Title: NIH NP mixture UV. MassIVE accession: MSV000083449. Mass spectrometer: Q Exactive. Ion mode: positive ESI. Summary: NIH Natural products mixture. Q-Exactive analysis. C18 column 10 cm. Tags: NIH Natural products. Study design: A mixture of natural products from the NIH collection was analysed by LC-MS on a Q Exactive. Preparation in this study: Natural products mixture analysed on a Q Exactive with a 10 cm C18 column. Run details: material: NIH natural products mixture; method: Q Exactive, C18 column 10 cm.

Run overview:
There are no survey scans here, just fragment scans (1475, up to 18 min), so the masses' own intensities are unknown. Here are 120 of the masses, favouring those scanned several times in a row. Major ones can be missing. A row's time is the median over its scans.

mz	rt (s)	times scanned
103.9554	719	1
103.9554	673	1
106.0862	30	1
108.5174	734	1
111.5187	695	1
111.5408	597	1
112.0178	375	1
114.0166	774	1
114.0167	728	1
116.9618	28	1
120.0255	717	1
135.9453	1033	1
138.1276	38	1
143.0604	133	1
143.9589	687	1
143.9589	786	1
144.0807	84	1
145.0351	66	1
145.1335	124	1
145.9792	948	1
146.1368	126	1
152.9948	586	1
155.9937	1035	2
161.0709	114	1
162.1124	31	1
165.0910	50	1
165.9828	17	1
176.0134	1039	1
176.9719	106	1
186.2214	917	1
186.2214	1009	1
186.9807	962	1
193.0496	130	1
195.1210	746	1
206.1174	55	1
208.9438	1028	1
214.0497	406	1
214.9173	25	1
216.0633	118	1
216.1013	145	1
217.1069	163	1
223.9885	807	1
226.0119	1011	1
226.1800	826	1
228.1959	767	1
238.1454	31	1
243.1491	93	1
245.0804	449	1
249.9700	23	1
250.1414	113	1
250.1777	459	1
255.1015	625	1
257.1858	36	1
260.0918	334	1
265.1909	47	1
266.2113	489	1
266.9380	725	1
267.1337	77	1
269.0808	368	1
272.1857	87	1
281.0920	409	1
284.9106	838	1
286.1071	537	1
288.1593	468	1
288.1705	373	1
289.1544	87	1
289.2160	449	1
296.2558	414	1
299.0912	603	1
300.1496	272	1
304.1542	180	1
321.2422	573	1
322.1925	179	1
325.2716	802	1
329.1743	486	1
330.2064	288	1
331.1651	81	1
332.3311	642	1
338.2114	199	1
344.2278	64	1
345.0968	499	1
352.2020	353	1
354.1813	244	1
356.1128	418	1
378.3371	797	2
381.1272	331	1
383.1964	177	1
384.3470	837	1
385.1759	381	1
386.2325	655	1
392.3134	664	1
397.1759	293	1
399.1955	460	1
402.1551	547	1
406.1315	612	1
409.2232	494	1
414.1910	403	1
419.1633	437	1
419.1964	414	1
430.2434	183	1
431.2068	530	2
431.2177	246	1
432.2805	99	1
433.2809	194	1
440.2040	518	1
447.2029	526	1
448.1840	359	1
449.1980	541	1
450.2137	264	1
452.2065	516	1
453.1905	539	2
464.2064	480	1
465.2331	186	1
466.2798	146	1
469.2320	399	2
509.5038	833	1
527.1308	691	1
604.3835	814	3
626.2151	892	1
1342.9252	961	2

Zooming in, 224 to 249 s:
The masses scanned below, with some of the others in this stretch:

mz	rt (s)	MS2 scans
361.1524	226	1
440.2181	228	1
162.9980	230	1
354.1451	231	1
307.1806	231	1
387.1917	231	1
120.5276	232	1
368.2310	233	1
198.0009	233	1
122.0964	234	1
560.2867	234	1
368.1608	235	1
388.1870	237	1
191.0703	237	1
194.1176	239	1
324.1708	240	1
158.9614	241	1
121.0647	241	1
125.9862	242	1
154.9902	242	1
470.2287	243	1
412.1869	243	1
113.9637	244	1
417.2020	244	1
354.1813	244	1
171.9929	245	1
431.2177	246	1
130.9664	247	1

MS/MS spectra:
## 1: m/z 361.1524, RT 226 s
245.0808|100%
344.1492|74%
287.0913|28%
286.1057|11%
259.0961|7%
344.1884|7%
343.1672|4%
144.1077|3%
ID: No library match. Candidate ion formulas, none certain: C15H26N2O6P+, score 0.23.

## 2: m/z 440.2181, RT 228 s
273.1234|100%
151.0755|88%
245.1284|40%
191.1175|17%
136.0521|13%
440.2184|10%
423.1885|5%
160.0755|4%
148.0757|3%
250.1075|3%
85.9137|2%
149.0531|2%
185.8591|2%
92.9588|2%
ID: [M+H]+ of C24H29N3O5; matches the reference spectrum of COc1cccc(CNC(=O)CCC(=O)N2CC3CC(C2)c2cccc(=O)n2C3)c1OC. The spectrum does not separate it from COc1ccc(CNC(=O)CCC(=O)N2CC3CC(C2)c2cccc(=O)n2C3)cc1OC. Compound class: Lupin alkaloids.
Assigned peaks: m/z 440.2184 precursor | m/z 273.1234 C15H17N2O3+ | m/z 250.1075 C13H16NO4+ | m/z 245.1284 C14H17N2O2+ | m/z 191.1175 C11H15N2O+ | m/z 160.0755 C10H10NO+ | m/z 151.0755 C9H11O2+ | m/z 148.0757 C9H10NO+ | m/z 136.0521 C8H8O2+•

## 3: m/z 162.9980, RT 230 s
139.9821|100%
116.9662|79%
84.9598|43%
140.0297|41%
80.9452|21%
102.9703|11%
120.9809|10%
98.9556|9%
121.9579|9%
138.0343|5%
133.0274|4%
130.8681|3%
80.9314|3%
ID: Likely inorganic or metal-containing ion. Estimated probability 0.80.

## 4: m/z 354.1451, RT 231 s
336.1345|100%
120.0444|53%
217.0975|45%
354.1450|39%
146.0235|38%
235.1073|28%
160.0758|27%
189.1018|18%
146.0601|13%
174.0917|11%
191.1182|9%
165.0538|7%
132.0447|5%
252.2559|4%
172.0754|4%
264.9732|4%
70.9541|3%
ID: Tentative: 2-{[(1S,9S)-6-oxo-7,11-diazatricyclo[7.3.1.0,2,7]trideca-2,4-diene-11-carbonyl]amino}benzoic acid (C19H19N3O4, [M+H]+), O=C(O)c1ccccc1NC(=O)N1CC2CC(C1)c1cccc(=O)n1C2, or a close isomer. Could also be O=C(O)c1cccc(NC(=O)N2CC3CC(C2)c2cccc(=O)n2C3)c1. Class: Lupin alkaloids.
Assigned peaks: m/z 354.1450 precursor | m/z 336.1345 C19H18N3O3+ loss of H2O | m/z 235.1073 C12H15N2O3+ | m/z 217.0975 C12H13N2O2+ | m/z 191.1182 C11H15N2O+ | m/z 189.1018 C11H13N2O+ | m/z 174.0917 C11H12NO+ | m/z 172.0754 C11H10NO+ | m/z 160.0758 C10H10NO+ | m/z 146.0601 C9H8NO+ | m/z 132.0447 C8H6NO+ | m/z 120.0444 C7H6NO+

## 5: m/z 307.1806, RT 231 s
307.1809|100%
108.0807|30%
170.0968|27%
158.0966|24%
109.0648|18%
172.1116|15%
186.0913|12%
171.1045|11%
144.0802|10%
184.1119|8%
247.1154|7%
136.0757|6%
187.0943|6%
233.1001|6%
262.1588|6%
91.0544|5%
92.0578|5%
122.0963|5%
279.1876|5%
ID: The ion is C20H23N2O+. Estimated probability 0.97.
Assigned peaks: m/z 307.1809 precursor | m/z 262.1588 C19H20N+ loss of CH3NO | m/z 186.0913 C12H12NO+ | m/z 184.1119 C13H14N+ | m/z 172.1116 C12H14N+ | m/z 171.1045 C12H13N+• | m/z 170.0968 C12H12N+ | m/z 158.0966 C11H12N+ | m/z 144.0802 C10H10N+ | m/z 136.0757 C8H10NO+ | m/z 122.0963 C8H12N+ | m/z 109.0648 C7H9O+ | m/z 108.0807 C7H10N+ | m/z 91.0544 C7H7+

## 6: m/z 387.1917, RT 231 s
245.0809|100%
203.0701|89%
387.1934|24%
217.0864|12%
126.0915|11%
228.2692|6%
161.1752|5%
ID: Tentatively COc1ccc2c(C)c(CCC(=O)NCCCN3CCCC3=O)c(=O)oc2c1 or a related isomer (C21H26N2O5, [M+H]+). Estimated probability 0.52. Likely class: Coumarins and derivatives.
Assigned peaks: m/z 387.1934 precursor | m/z 245.0809 C14H13O4+ | m/z 217.0864 C13H13O3+ | m/z 203.0701 C12H11O3+ | m/z 126.0915 C7H12NO+
Chance of each structure for C21H26N2O5 [M+H]+: COc1ccc2c(C)c(CCC(=O)NCCCN3CCCC3=O)c(=O)oc2c1 18% | Cc1c(CCC(=O)NCCCN2CCCC2=O)c(=O)oc2c(C)c(O)ccc12 5% | something else 77%

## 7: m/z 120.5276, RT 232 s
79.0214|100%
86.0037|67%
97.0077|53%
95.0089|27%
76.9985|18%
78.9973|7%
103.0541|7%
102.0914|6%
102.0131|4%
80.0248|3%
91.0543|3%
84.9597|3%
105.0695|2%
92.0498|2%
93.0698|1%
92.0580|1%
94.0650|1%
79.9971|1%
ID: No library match. No confident formula.

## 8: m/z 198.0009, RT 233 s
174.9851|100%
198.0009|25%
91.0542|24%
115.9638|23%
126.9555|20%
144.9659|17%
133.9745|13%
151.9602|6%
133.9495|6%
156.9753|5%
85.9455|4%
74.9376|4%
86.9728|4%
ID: Likely inorganic or metal-containing ion. Estimated probability 0.80.

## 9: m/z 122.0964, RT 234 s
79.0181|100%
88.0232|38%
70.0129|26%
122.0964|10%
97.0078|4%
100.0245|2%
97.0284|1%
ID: Ion formula probably C8H12N+. The call may need more than this one scan. Some main peaks are unassigned, so the spectrum may be mixed.

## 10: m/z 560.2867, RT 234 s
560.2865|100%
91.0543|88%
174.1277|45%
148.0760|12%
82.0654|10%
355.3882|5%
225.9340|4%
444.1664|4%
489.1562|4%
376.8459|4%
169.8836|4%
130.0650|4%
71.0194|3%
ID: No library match. Candidate ion formulas, none certain: C30H42NO9+, score 0.14.

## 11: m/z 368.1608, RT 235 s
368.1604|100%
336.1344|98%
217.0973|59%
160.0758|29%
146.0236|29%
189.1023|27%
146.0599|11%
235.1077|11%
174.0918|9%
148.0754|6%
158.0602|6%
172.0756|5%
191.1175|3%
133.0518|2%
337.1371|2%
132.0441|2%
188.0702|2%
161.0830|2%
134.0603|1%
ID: Level 2: C20H21N3O4 | [M+H]+ | COC(=O)c1ccccc1NC(=O)N1CC2CC(C1)c1cccc(=O)n1C2 Ambiguous: COC(=O)c1cccc(NC(=O)N2CC3CC(C2)c2cccc(=O)n2C3)c1 fits too. Class: Alkaloids and derivatives > Lupin alkaloids.
Assigned peaks: m/z 368.1604 precursor | m/z 336.1344 C19H18N3O3+ loss of CH4O | m/z 235.1077 C12H15N2O3+ | m/z 217.0973 C12H13N2O2+ | m/z 191.1175 C11H15N2O+ | m/z 189.1023 C11H13N2O+ | m/z 188.0702 C11H10NO2+ | m/z 174.0918 C11H12NO+ | m/z 172.0756 C11H10NO+ | m/z 160.0758 C10H10NO+ | m/z 158.0602 C10H8NO+ | m/z 148.0754 C9H10NO+ | m/z 146.0599 C9H8NO+ | m/z 134.0603 C8H8NO+ | m/z 132.0441 C8H6NO+

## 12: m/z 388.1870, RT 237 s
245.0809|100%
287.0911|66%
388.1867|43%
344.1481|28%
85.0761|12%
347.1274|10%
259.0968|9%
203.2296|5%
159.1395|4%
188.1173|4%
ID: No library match. Candidate ion formulas, none certain: C20H26N3O5+, score 0.69. The first would be C20H25N3O5 as [M+H]+. Under C20H26N3O5+: fragments: 344.1481 C19H22NO5+, 287.0911 C16H15O5+, 259.0968 C15H15O4+, 245.0809 C14H13O4+, 85.0761 C4H9N2+.

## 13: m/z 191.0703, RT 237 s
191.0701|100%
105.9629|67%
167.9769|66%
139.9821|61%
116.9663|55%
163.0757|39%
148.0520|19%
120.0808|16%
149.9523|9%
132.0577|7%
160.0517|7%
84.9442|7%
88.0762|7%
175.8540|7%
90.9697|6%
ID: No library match. No confident formula. Losses from the precursor: CO to 163.0757.

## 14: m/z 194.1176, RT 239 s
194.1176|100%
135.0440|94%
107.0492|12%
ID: The ion is C11H16NO2+. Estimated probability 0.99.
Assigned peaks: m/z 194.1176 precursor | m/z 135.0440 C8H7O2+ loss of C3H9N | m/z 107.0492 C7H7O+ loss of C4H9NO

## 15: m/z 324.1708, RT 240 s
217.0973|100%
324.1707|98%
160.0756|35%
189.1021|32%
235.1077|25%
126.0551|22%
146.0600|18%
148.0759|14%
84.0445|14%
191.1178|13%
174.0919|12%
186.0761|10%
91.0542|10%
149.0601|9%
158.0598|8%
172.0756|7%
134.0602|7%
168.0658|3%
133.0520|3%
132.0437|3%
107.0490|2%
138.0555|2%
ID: [M+H]+ of C19H21N3O2; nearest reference N1(C(=O)Nc2cccc(C)c2)CC2CC(C1)c1cccc(=O)n1C2, or a close isomer. (Lupin alkaloids).
Assigned peaks: m/z 324.1707 precursor | m/z 217.0973 C12H13N2O2+ | m/z 191.1178 C11H15N2O+ | m/z 189.1021 C11H13N2O+ | m/z 174.0919 C11H12NO+ | m/z 172.0756 C11H10NO+ | m/z 160.0756 C10H10NO+ | m/z 158.0598 C10H8NO+ | m/z 148.0759 C9H10NO+ | m/z 146.0600 C9H8NO+ | m/z 134.0602 C8H8NO+ | m/z 132.0437 C8H6NO+

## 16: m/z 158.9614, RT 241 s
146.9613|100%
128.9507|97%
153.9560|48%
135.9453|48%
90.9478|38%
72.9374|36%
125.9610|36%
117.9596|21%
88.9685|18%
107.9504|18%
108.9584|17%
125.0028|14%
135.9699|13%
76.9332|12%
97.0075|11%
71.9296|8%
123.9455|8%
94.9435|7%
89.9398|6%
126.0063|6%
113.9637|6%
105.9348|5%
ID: Likely salt cluster ion. Estimated probability 0.80.

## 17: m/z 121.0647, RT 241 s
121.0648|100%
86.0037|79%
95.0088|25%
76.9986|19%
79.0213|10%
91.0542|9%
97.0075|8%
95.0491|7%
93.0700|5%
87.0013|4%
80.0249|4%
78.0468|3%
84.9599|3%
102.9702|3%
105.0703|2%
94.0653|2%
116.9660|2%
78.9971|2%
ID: Ion formula probably C8H9O+. Some main peaks are unassigned, so the spectrum may be mixed.

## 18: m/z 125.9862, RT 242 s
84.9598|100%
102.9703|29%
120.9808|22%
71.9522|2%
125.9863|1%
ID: Reads as calcium adduct ion (CaC3H4NO2+). Estimated probability 0.65.

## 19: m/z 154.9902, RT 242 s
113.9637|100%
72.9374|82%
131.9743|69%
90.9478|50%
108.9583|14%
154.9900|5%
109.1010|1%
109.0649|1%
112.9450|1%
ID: Likely inorganic or metal-containing ion. Estimated probability 0.80.

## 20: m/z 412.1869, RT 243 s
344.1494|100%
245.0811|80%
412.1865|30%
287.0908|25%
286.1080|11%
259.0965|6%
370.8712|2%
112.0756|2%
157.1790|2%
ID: Tentatively COc1ccc(C(CC(=O)NCCCn2ccnc2)c2oc(C)cc(=O)c2O)cc1 or a related isomer (C22H25N3O5, [M+H]+). Estimated probability 0.51. Likely class: Phenol ethers.
Assigned peaks: m/z 412.1865 precursor | m/z 344.1494 C19H22NO5+ loss of C3H4N2 | m/z 287.0908 C16H15O5+ | m/z 286.1080 C16H16NO4+ | m/z 259.0965 C15H15O4+ | m/z 245.0811 C14H13O4+
Chance of each structure for C22H25N3O5 [M+H]+: COc1ccc(C(CC(=O)NCCCn2ccnc2)c2oc(C)cc(=O)c2O)cc1 42% | something else 58%

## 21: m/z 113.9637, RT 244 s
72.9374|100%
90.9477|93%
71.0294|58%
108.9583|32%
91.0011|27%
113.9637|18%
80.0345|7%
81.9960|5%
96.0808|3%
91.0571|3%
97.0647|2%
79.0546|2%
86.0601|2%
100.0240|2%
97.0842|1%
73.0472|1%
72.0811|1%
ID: Reads as iron adduct ion (FeC2H4NO+). Estimated probability 0.97.

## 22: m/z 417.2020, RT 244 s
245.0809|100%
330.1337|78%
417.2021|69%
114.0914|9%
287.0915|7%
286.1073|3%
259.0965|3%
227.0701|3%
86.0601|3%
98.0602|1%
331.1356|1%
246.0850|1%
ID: [M+H]+ of C22H28N2O6, probably COc1ccc(C(CC(=O)NCCN2CCOCC2)c2oc(C)cc(=O)c2O)cc1. Estimated probability 0.73.
Assigned peaks: m/z 417.2021 precursor | m/z 330.1337 C18H20NO5+ loss of C4H9NO | m/z 287.0915 C16H15O5+ | m/z 245.0809 C14H13O4+ | m/z 114.0914 C6H12NO+
Chance of each structure for C22H28N2O6 [M+H]+: COc1ccc(C(CC(=O)NCCN2CCOCC2)c2oc(C)cc(=O)c2O)cc1 73% | something else 27%

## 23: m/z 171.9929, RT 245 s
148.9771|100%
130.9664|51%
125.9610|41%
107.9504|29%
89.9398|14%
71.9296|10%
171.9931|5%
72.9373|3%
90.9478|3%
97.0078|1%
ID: Likely inorganic or metal-containing ion. Estimated probability 0.80.

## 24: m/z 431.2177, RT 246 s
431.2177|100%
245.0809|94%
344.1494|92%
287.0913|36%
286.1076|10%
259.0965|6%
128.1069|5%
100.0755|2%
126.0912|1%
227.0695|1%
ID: Ion formula probably C23H31N2O6+. Estimated probability 0.72.
Assigned peaks: m/z 431.2177 precursor | m/z 344.1494 C19H22NO5+ loss of C4H9NO | m/z 287.0913 C16H15O5+ | m/z 286.1076 C16H16NO4+ | m/z 259.0965 C15H15O4+ | m/z 245.0809 C14H13O4+ | m/z 128.1069 C7H14NO+

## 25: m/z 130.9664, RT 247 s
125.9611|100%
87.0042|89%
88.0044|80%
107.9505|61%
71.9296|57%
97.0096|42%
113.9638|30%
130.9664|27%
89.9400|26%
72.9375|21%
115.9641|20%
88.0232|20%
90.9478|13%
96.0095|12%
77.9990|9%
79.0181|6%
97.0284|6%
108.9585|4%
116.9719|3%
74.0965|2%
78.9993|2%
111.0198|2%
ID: Reads as iron adduct ion (FeC2H5NO2+). Estimated probability 0.97.

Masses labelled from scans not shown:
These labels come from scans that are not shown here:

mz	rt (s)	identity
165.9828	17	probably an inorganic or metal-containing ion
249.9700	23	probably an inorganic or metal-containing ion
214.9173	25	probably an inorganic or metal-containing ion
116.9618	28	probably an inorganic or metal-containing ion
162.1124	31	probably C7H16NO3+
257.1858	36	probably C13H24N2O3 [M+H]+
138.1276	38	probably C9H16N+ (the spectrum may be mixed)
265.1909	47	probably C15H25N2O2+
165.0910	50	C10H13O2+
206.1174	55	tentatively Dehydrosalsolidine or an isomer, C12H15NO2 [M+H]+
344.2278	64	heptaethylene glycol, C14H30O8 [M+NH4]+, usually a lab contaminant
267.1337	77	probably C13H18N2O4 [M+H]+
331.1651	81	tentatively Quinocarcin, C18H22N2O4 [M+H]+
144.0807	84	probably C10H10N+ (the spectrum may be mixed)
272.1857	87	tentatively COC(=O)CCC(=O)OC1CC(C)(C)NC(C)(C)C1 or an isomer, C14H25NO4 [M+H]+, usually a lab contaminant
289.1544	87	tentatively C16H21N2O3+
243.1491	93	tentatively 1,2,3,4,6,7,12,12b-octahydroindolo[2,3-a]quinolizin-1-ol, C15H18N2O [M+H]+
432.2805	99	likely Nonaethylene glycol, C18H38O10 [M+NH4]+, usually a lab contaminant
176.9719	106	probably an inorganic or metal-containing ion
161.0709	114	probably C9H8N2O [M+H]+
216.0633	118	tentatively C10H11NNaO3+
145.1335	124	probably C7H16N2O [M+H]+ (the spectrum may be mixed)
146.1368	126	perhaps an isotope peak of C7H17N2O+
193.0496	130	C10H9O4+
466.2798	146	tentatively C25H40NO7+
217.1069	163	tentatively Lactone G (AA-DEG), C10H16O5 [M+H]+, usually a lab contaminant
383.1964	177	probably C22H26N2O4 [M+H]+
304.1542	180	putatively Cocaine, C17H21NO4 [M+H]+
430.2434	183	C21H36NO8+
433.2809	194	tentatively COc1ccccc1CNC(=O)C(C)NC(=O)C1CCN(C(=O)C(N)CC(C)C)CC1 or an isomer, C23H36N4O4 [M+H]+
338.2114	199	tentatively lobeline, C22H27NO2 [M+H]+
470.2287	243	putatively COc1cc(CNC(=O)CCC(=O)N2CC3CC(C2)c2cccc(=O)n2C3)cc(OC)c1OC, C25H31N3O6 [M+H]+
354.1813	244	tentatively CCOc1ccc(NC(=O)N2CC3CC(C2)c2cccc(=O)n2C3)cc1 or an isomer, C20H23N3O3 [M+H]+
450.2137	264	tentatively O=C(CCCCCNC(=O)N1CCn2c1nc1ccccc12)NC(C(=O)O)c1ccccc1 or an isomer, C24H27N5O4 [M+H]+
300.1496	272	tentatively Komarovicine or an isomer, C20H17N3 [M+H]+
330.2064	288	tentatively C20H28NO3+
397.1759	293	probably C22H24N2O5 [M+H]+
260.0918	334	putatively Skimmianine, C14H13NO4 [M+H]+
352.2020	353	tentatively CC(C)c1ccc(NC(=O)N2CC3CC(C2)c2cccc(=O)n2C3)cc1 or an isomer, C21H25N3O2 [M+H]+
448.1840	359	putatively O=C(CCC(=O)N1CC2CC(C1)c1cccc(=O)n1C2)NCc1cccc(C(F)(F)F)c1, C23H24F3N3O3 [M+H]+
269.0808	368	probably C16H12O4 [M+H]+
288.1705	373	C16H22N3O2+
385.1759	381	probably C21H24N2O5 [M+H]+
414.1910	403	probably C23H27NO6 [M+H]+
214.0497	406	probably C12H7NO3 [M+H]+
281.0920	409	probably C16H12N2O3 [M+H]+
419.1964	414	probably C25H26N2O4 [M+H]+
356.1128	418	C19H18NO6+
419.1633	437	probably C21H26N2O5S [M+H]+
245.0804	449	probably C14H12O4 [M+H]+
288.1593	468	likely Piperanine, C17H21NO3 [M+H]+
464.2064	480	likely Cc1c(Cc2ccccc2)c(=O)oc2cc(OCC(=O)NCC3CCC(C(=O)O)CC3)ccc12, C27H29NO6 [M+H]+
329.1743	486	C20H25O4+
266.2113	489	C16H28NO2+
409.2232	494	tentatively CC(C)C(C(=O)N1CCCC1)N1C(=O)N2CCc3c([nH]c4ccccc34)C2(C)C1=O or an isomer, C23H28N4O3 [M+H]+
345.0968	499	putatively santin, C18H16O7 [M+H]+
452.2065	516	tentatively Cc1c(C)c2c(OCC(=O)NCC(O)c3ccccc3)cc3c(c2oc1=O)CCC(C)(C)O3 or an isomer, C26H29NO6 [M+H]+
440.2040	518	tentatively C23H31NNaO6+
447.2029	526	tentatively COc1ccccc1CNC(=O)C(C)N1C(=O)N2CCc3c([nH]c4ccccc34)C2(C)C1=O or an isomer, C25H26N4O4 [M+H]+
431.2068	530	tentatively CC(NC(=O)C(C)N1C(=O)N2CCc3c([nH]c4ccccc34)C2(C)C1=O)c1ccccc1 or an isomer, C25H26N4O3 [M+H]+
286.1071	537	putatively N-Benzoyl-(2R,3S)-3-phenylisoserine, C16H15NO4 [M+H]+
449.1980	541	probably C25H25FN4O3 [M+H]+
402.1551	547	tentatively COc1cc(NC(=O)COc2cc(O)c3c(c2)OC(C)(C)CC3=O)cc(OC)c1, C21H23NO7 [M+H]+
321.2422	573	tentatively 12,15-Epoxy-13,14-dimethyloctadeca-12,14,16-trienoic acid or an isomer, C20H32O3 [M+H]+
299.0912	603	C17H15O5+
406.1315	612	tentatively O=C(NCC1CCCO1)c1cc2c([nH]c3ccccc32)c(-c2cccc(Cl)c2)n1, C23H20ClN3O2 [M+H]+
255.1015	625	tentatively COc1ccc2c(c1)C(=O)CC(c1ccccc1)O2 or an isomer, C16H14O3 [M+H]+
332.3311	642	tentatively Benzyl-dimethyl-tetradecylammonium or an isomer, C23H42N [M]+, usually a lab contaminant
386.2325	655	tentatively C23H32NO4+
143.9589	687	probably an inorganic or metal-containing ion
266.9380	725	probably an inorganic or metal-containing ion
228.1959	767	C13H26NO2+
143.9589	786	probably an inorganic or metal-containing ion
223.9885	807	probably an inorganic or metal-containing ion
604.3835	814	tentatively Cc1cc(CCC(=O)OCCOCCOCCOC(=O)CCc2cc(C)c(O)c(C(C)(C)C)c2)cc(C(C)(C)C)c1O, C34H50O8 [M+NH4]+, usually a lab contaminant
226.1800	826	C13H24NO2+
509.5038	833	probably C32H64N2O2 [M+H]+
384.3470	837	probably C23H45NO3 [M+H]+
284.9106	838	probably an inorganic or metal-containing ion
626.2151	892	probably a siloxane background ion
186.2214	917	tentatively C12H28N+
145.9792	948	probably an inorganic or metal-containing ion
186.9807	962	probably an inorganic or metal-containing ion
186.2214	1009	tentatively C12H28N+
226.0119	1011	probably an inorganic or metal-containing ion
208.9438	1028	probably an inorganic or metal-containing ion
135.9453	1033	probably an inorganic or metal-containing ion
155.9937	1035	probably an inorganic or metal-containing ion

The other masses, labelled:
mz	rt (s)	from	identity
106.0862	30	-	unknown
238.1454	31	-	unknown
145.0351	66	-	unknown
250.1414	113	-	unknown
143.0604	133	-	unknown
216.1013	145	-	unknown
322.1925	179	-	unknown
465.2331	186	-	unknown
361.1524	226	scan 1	unknown
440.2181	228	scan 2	putatively COc1cccc(CNC(=O)CCC(=O)N2CC3CC(C2)c2cccc(=O)n2C3)c1OC or an isomer, C24H29N3O5 [M+H]+
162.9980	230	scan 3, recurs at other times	probably an inorganic or metal-containing ion (perhaps background, or a peak's tail)
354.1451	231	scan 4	tentatively 2-{[(1S,9S)-6-oxo-7,11-diazatricyclo[7.3.1.0,2,7]trideca-2,4-diene-11-carbonyl]amino}benzoic acid or an isomer, C19H19N3O4 [M+H]+
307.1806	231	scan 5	C20H23N2O+
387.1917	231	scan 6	tentatively COc1ccc2c(C)c(CCC(=O)NCCCN3CCCC3=O)c(=O)oc2c1 or an isomer, C21H26N2O5 [M+H]+
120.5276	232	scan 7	unknown
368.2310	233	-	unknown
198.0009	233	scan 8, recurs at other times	probably an inorganic or metal-containing ion (perhaps background, or a peak's tail)
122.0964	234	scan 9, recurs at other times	tentatively C8H12N+ (the spectrum may be mixed) (perhaps background, or a peak's tail)
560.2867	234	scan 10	unknown
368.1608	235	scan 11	putatively COC(=O)c1ccccc1NC(=O)N1CC2CC(C1)c1cccc(=O)n1C2 or an isomer, C20H21N3O4 [M+H]+
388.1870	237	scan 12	unknown
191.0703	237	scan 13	unknown
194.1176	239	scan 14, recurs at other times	C11H16NO2+ (perhaps background, or a peak's tail)
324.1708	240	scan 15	tentatively Cc1cccc(NC(=O)N2CC3CC(C2)c2cccc(=O)n2C3)c1 or an isomer, C19H21N3O2 [M+H]+
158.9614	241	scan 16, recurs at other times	probably a salt cluster ion (perhaps background, or a peak's tail)
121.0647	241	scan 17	tentatively C8H9O+ (the spectrum may be mixed)
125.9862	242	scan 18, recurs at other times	probably a calcium adduct ion (perhaps background, or a peak's tail)
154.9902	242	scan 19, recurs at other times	probably an inorganic or metal-containing ion (perhaps background, or a peak's tail)
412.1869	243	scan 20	tentatively COc1ccc(C(CC(=O)NCCCn2ccnc2)c2oc(C)cc(=O)c2O)cc1 or an isomer, C22H25N3O5 [M+H]+
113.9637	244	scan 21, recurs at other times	probably an iron adduct ion (perhaps background, or a peak's tail)
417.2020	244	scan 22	likely COc1ccc(C(CC(=O)NCCN2CCOCC2)c2oc(C)cc(=O)c2O)cc1, C22H28N2O6 [M+H]+
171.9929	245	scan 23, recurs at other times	probably an inorganic or metal-containing ion (perhaps background, or a peak's tail)
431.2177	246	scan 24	tentatively C23H31N2O6+
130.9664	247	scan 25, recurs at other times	probably an iron adduct ion (perhaps background, or a peak's tail)
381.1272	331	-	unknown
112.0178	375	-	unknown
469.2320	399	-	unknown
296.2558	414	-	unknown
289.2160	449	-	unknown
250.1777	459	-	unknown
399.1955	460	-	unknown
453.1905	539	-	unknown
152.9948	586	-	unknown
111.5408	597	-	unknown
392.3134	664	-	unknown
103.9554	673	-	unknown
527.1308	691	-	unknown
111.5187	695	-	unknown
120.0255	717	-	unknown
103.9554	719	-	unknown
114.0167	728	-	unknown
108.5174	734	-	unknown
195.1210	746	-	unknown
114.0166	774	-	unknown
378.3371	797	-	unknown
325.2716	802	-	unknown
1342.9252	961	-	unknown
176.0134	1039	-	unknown